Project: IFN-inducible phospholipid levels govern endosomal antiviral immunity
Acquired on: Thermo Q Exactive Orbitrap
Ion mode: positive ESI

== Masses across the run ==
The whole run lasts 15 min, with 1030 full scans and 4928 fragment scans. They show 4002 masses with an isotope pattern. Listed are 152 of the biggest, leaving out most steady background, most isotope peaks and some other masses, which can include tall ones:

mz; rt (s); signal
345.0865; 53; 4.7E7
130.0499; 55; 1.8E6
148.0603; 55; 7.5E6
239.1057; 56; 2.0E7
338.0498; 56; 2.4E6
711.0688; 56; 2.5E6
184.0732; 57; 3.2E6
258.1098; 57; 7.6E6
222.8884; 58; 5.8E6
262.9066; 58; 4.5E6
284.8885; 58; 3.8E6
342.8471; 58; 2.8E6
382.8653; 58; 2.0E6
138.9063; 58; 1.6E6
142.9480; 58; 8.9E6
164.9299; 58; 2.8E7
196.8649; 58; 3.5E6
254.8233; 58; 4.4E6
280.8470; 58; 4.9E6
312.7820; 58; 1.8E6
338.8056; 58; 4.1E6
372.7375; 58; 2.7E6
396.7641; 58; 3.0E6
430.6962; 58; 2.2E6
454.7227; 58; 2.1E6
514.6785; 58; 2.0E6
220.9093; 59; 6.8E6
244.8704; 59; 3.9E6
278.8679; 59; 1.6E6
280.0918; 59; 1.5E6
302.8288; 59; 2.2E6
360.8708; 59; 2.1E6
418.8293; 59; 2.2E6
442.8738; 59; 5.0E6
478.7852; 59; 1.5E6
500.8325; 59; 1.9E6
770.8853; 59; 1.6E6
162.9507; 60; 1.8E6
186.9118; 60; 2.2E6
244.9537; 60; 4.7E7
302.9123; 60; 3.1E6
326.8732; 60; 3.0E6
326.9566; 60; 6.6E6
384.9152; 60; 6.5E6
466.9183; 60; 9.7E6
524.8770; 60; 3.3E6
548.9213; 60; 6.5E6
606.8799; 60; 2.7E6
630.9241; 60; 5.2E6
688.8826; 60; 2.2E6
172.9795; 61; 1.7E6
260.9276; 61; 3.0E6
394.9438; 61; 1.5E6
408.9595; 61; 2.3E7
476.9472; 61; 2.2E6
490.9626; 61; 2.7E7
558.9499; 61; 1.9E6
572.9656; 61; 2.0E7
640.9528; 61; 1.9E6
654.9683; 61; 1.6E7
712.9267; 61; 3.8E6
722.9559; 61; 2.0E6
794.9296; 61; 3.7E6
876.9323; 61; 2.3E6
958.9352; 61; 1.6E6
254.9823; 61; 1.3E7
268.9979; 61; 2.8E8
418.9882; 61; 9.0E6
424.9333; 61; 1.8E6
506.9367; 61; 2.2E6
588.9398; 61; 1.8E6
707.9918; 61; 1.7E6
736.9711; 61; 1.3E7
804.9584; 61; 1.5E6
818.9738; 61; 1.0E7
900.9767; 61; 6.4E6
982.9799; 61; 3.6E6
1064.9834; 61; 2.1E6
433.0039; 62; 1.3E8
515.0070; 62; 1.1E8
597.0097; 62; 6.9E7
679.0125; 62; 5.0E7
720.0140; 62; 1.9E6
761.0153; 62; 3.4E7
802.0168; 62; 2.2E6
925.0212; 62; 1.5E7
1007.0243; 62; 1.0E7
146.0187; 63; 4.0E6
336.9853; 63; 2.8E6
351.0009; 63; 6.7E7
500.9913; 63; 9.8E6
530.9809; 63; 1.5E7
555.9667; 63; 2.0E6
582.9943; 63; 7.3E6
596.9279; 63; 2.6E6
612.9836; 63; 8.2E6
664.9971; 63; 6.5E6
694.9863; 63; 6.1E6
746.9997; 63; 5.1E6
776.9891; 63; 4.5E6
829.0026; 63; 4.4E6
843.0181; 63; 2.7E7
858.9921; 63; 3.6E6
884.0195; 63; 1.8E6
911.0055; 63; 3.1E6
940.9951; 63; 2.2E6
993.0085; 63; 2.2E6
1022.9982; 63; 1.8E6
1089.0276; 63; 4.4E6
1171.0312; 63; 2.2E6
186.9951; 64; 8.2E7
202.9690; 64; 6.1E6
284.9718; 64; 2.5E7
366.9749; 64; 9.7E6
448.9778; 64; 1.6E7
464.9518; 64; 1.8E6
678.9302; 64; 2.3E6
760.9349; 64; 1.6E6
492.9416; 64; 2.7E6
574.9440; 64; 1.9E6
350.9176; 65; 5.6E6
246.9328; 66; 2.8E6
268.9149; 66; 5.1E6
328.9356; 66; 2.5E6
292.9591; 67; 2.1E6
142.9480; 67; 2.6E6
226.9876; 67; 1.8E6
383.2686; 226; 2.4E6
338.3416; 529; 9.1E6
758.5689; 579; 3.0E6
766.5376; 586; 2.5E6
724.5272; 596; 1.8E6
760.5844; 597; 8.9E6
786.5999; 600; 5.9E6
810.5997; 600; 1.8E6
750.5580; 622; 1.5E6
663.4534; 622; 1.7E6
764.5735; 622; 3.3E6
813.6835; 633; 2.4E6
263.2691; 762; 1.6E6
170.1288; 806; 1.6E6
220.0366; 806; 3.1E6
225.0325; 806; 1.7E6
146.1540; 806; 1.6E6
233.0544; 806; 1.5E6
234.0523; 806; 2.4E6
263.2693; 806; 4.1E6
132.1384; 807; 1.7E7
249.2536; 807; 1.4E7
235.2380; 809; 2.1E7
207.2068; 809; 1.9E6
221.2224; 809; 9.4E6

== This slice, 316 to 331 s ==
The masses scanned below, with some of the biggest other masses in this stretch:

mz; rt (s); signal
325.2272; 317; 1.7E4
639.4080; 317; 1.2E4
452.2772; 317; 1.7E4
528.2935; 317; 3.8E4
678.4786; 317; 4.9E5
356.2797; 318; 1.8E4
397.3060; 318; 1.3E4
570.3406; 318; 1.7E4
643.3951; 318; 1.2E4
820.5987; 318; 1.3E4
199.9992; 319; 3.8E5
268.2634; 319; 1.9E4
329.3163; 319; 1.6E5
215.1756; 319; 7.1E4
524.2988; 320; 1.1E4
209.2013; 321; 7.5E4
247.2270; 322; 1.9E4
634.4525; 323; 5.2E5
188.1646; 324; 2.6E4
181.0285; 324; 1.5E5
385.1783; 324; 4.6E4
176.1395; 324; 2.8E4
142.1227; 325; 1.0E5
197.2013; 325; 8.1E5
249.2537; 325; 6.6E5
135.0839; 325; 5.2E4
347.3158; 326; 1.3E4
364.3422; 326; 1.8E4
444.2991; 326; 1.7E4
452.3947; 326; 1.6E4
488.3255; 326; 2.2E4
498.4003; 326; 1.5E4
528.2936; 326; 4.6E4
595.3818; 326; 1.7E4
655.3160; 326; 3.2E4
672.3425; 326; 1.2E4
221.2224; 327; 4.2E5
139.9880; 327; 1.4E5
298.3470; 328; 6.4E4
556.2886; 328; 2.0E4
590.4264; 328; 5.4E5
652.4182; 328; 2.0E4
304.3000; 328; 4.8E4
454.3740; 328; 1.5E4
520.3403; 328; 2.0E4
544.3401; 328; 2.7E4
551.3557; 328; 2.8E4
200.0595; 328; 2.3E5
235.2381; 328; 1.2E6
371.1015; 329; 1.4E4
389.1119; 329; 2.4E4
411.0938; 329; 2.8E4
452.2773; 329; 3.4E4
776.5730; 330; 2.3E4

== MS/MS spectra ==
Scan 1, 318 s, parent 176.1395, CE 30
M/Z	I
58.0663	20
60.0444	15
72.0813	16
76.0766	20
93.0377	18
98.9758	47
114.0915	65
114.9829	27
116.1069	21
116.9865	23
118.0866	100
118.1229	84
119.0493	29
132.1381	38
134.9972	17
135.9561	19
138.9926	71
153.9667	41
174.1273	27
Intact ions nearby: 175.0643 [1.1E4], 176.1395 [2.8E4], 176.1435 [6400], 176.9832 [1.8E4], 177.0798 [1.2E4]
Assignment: By mass alone: 118.1229 C6H16NO+, 118.0866 C5H12NO2+, 114.0915 C6H12NO+, 76.0766 C3H10NO+, 72.0813 C4H10N+, 60.0444 C2H6NO+. The spectrum may be mixed.

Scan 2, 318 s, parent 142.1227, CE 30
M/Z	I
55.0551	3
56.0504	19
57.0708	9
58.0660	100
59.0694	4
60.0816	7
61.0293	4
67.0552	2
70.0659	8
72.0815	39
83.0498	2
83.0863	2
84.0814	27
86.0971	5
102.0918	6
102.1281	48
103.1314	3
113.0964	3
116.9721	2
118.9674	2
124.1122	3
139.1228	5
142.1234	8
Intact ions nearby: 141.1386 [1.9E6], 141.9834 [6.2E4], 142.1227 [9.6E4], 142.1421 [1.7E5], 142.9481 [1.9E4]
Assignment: Ion C8H16NO+, likely [M+H]+ of C8H15NO; structure open. Confidence 0.80. The spectrum may be mixed.
Annotated peaks: 142.1234 = precursor; 102.0918 = C5H12NO+ (loss of C3H4); 86.0971 = C5H12N+ (loss of C3H4O); 84.0814 = C5H10N+ (loss of C3H6O); 72.0815 = C4H10N+ (loss of C4H6O); 70.0659 = C4H8N+ (loss of C4H8O); 60.0816 = C3H10N+ (loss of C5H6O); 58.0660 = C3H8N+ (loss of C5H8O); 57.0708 = C4H9+ (loss of C4H7NO); 56.0504 = C3H6N+ (loss of C5H10O)

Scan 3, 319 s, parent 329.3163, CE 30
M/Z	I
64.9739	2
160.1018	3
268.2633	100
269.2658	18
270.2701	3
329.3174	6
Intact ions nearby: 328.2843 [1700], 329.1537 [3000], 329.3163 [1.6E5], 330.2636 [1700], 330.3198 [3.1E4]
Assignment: Ion formula C19H41N2O2+; adduct and structure open. A better scan would help confirm this.

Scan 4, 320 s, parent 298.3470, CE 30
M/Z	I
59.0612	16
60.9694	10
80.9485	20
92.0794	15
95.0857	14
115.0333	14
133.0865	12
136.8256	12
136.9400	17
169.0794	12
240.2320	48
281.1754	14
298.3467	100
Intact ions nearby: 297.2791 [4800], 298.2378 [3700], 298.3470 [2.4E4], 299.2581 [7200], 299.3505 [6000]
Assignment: Ion formula probably C20H44N+. A better scan would help confirm this. Some main peaks are unassigned, so the spectrum may be mixed.

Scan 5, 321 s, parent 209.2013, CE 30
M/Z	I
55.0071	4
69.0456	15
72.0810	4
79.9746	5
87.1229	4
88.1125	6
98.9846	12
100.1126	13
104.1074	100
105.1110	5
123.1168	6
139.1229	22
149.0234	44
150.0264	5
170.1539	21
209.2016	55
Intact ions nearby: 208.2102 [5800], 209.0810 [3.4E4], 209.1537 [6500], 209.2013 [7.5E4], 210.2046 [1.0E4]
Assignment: Ion formula probably C13H25N2+. The call may need more than this one scan. Some main peaks are unassigned, so the spectrum may be mixed.

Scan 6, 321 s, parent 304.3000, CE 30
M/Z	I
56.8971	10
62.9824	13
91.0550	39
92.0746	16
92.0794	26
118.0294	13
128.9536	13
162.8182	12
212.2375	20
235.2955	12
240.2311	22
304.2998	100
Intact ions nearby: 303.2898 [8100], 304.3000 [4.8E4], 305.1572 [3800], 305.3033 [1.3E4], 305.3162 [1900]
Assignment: Ion formula probably C21H38N+.

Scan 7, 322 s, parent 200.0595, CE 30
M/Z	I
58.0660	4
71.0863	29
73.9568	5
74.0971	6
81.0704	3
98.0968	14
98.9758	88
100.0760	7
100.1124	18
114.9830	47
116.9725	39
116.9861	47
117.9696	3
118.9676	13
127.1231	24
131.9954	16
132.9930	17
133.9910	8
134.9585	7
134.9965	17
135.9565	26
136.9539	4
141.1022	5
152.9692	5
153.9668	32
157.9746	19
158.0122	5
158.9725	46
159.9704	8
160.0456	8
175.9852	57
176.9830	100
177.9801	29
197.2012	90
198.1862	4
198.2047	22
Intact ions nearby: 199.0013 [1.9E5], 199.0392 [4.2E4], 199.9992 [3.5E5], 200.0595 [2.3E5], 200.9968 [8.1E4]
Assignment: By mass alone: 74.0971 C4H12N+, 71.0863 C5H11+. The spectrum may be mixed.

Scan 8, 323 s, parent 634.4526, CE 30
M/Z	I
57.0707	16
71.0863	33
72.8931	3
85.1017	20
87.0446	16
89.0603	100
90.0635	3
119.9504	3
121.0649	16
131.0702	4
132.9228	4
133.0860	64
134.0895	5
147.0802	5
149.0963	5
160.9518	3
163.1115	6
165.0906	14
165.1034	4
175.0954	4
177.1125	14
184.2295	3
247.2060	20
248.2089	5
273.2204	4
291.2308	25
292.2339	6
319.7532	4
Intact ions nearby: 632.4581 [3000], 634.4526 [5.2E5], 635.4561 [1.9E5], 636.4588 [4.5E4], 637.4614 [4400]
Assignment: C33H60O10, seen as [M+NH4]+. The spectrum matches Nonoxynol-9, CCCCCCCCCc1ccc(OCCOCCOCCOCCOCCOCCOCCOCCOCCO)cc1 (MSI level 2). Regioisomers cannot be ruled out by MS2.
Annotated peaks: 247.2060 = C17H27O+; 177.1125 = C8H17O4+; 163.1115 = C11H15O+; 149.0963 = C10H13O+; 147.0802 = C10H11O+; 133.0860 = C6H13O3+; 131.0702 = C6H11O3+; 121.0649 = C8H9O+; 89.0603 = C4H9O2+; 87.0446 = C4H7O2+; 85.1017 = C6H13+; 71.0863 = C5H11+; 57.0707 = C4H9+

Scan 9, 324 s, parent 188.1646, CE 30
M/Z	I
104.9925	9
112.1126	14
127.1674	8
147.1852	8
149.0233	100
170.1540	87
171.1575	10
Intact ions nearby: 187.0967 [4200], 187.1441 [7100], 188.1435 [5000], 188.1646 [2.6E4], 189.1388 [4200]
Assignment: Ion formula C10H22NO2+; adduct and structure open. Some main peaks are unassigned, so the spectrum may be mixed.

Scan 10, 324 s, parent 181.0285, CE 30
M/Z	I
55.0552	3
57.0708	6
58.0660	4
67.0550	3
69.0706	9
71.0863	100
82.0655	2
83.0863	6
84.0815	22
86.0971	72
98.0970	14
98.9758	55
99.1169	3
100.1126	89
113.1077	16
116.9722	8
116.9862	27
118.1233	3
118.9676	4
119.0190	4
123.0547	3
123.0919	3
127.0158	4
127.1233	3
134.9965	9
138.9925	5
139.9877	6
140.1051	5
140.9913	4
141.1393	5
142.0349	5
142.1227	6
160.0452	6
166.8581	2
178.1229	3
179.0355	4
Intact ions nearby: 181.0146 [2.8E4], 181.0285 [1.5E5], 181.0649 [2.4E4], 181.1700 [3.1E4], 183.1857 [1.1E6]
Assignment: By mass alone: 69.0706 C5H9+.

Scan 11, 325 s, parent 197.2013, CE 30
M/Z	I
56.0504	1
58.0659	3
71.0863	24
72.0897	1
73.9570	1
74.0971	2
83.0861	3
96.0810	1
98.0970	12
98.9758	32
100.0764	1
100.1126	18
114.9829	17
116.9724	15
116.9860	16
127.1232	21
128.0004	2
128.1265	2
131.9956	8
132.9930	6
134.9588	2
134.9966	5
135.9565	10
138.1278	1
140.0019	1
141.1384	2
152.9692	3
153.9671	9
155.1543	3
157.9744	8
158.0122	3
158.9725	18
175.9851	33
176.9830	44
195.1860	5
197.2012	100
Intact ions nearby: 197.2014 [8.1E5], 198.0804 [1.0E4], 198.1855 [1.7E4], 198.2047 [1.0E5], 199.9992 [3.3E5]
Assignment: Ion formula probably C12H25N2+. The call may need more than this one scan.

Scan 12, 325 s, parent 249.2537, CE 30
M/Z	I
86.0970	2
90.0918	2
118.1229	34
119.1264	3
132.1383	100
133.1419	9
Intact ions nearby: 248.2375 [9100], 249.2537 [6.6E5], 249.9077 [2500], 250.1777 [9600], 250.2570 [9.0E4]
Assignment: By mass alone: 132.1383 C7H18NO+, 118.1229 C6H16NO+.

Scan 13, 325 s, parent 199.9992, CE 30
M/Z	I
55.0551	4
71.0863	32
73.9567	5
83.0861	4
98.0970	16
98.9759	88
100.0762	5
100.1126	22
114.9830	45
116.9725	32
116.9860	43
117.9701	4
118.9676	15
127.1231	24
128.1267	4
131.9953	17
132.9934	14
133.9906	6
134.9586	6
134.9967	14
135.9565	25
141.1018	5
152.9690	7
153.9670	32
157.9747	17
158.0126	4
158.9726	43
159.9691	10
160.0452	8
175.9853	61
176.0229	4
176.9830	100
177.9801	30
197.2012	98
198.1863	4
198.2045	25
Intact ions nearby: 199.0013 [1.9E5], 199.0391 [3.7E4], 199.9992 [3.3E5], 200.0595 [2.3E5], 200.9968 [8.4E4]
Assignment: Reads as inorganic or metal-containing ion. Confidence 0.80. The spectrum may be mixed.

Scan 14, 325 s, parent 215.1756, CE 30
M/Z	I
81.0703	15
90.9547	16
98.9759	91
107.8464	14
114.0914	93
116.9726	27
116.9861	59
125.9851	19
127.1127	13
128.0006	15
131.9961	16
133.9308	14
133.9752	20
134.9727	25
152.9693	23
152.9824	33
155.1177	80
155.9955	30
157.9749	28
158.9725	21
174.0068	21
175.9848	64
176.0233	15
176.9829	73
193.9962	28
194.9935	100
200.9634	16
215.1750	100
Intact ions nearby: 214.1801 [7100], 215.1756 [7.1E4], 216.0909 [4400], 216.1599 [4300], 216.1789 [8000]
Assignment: Ion formula probably C11H23N2O2+. The call may need more than this one scan. Some main peaks are unassigned, so the spectrum may be mixed.

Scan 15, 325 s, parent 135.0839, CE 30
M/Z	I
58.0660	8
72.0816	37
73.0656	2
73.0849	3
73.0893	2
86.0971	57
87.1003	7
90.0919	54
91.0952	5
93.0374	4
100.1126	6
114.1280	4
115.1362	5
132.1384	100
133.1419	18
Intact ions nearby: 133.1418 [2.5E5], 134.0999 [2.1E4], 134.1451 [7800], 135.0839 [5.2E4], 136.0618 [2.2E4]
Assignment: By mass alone: 72.0816 C4H10N+.

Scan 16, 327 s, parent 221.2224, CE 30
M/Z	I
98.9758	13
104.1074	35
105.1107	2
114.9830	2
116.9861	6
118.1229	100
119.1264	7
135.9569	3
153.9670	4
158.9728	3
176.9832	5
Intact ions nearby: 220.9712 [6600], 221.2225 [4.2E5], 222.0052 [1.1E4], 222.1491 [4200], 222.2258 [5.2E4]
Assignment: By mass alone: 118.1229 C6H16NO+, 104.1074 C5H14NO+. Often a marker: 104.1074 (choline); isomers are possible.

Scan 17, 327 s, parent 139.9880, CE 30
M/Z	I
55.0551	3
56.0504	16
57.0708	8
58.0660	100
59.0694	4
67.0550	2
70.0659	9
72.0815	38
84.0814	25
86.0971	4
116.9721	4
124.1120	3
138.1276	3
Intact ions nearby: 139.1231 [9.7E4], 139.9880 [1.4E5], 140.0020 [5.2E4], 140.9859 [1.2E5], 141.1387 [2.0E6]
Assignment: No confident match or formula.

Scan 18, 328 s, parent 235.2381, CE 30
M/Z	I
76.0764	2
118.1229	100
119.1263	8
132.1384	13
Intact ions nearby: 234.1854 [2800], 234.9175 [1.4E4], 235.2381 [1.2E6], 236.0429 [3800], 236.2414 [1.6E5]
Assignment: Ion formula probably C12H31N2O2+. The call may need more than this one scan. Confidence 0.67.
Annotated peaks: 132.1384 = C7H18NO+ (loss of C5H13NO); 118.1229 = C6H16NO+ (loss of C6H15NO)

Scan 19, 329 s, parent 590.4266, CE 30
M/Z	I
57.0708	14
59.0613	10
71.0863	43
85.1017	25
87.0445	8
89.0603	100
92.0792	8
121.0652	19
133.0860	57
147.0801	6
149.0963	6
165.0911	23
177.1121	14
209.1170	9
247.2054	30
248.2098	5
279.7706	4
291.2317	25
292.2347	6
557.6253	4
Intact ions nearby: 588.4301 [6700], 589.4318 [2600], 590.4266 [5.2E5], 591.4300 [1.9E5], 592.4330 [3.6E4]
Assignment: Ion C31H60NO9+, likely [M+NH4]+ of C31H56O9; structure open. Confidence 0.97. Class: Phenol ethers.
Annotated peaks: 165.0911 = C10H13O2+; 149.0963 = C10H13O+; 147.0801 = C10H11O+; 121.0652 = C8H9O+; 87.0445 = C4H7O2+; 85.1017 = C6H13+; 71.0863 = C5H11+; 57.0708 = C4H9+
Candidates for C31H56O9 [M+NH4]+, with the chance of each: CCCCCCCCCc1ccc(OCCOCCOCCOCCOCCOCCOCCOCCO)cc1: 42%; CCCCCCC(C)(C)c1ccc(OCCOCCOCCOCCOCCOCCOCCOCCO)cc1: 7%; CCC(C)CCC(CC)c1ccc(OCCOCCOCCOCCOCCOCCOCCOCCO)cc1: 3%; something else: 48%

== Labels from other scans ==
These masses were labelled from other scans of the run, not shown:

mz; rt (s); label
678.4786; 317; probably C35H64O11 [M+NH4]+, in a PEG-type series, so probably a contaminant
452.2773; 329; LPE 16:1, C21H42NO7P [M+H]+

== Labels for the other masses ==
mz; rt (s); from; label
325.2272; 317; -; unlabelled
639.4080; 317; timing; probably [M+Na]+ of the molecule that gives 634.4525 (putatively Nonoxynol-9), usually a lab contaminant
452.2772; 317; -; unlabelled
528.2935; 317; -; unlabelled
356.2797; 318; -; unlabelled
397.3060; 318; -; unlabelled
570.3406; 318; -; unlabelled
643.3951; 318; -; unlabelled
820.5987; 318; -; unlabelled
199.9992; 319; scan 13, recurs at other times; probably an inorganic or metal-containing ion (perhaps background, or a peak's tail)
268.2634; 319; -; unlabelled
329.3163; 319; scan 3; probably C19H41N2O2+
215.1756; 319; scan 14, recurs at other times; tentatively C11H23N2O2+ (the spectrum may be mixed) (perhaps background, or a peak's tail)
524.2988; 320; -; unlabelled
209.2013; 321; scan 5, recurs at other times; tentatively C13H25N2+ (the spectrum may be mixed) (perhaps background, or a peak's tail)
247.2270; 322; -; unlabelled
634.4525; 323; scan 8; putatively Nonoxynol-9, C33H60O10 [M+NH4]+, usually a lab contaminant
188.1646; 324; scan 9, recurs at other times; probably C10H22NO2+ (the spectrum may be mixed) (perhaps background, or a peak's tail)
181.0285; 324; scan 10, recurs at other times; unlabelled (perhaps background, or a peak's tail)
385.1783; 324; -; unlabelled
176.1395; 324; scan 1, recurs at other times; unlabelled (perhaps background, or a peak's tail)
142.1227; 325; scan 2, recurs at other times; probably C8H15NO [M+H]+ (the spectrum may be mixed) (perhaps background, or a peak's tail)
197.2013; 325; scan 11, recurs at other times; tentatively C12H25N2+ (perhaps background, or a peak's tail)
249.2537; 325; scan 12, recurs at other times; unlabelled (perhaps background, or a peak's tail)
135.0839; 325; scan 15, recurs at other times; unlabelled (perhaps background, or a peak's tail)
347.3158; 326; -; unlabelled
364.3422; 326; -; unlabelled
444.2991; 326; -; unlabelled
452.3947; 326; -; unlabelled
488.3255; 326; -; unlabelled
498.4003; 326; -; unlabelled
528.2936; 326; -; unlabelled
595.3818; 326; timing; probably [M+Na]+ of the molecule that gives 590.4264 (C31H56O9), in a PEG-type series, so probably a contaminant
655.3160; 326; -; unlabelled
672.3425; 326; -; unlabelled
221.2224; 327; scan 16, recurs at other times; unlabelled (perhaps background, or a peak's tail)
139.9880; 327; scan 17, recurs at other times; unlabelled (perhaps background, or a peak's tail)
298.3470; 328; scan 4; tentatively C20H44N+ (the spectrum may be mixed)
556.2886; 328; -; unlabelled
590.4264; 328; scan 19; probably C31H56O9 [M+NH4]+, in a PEG-type series, so probably a contaminant
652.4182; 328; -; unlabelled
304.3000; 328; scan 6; tentatively C21H38N+
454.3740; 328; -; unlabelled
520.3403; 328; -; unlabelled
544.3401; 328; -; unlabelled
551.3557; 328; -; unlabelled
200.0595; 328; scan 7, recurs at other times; unlabelled (perhaps background, or a peak's tail)
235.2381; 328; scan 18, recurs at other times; tentatively C12H31N2O2+ (perhaps background, or a peak's tail)
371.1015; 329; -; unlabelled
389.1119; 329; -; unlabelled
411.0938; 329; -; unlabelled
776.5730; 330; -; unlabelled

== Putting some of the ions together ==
- At 323 s, 2 masses probably come from one molecule, putatively Nonoxynol-9 (C33H60O10), usually a lab contaminant: 634.4525 [M+NH4]+ and 639.4080 [M+Na]+.
- At 328 s, 2 masses probably come from one molecule, C31H56O9, in a PEG-type series, so probably a contaminant: 590.4264 [M+NH4]+ and 595.3818 [M+Na]+.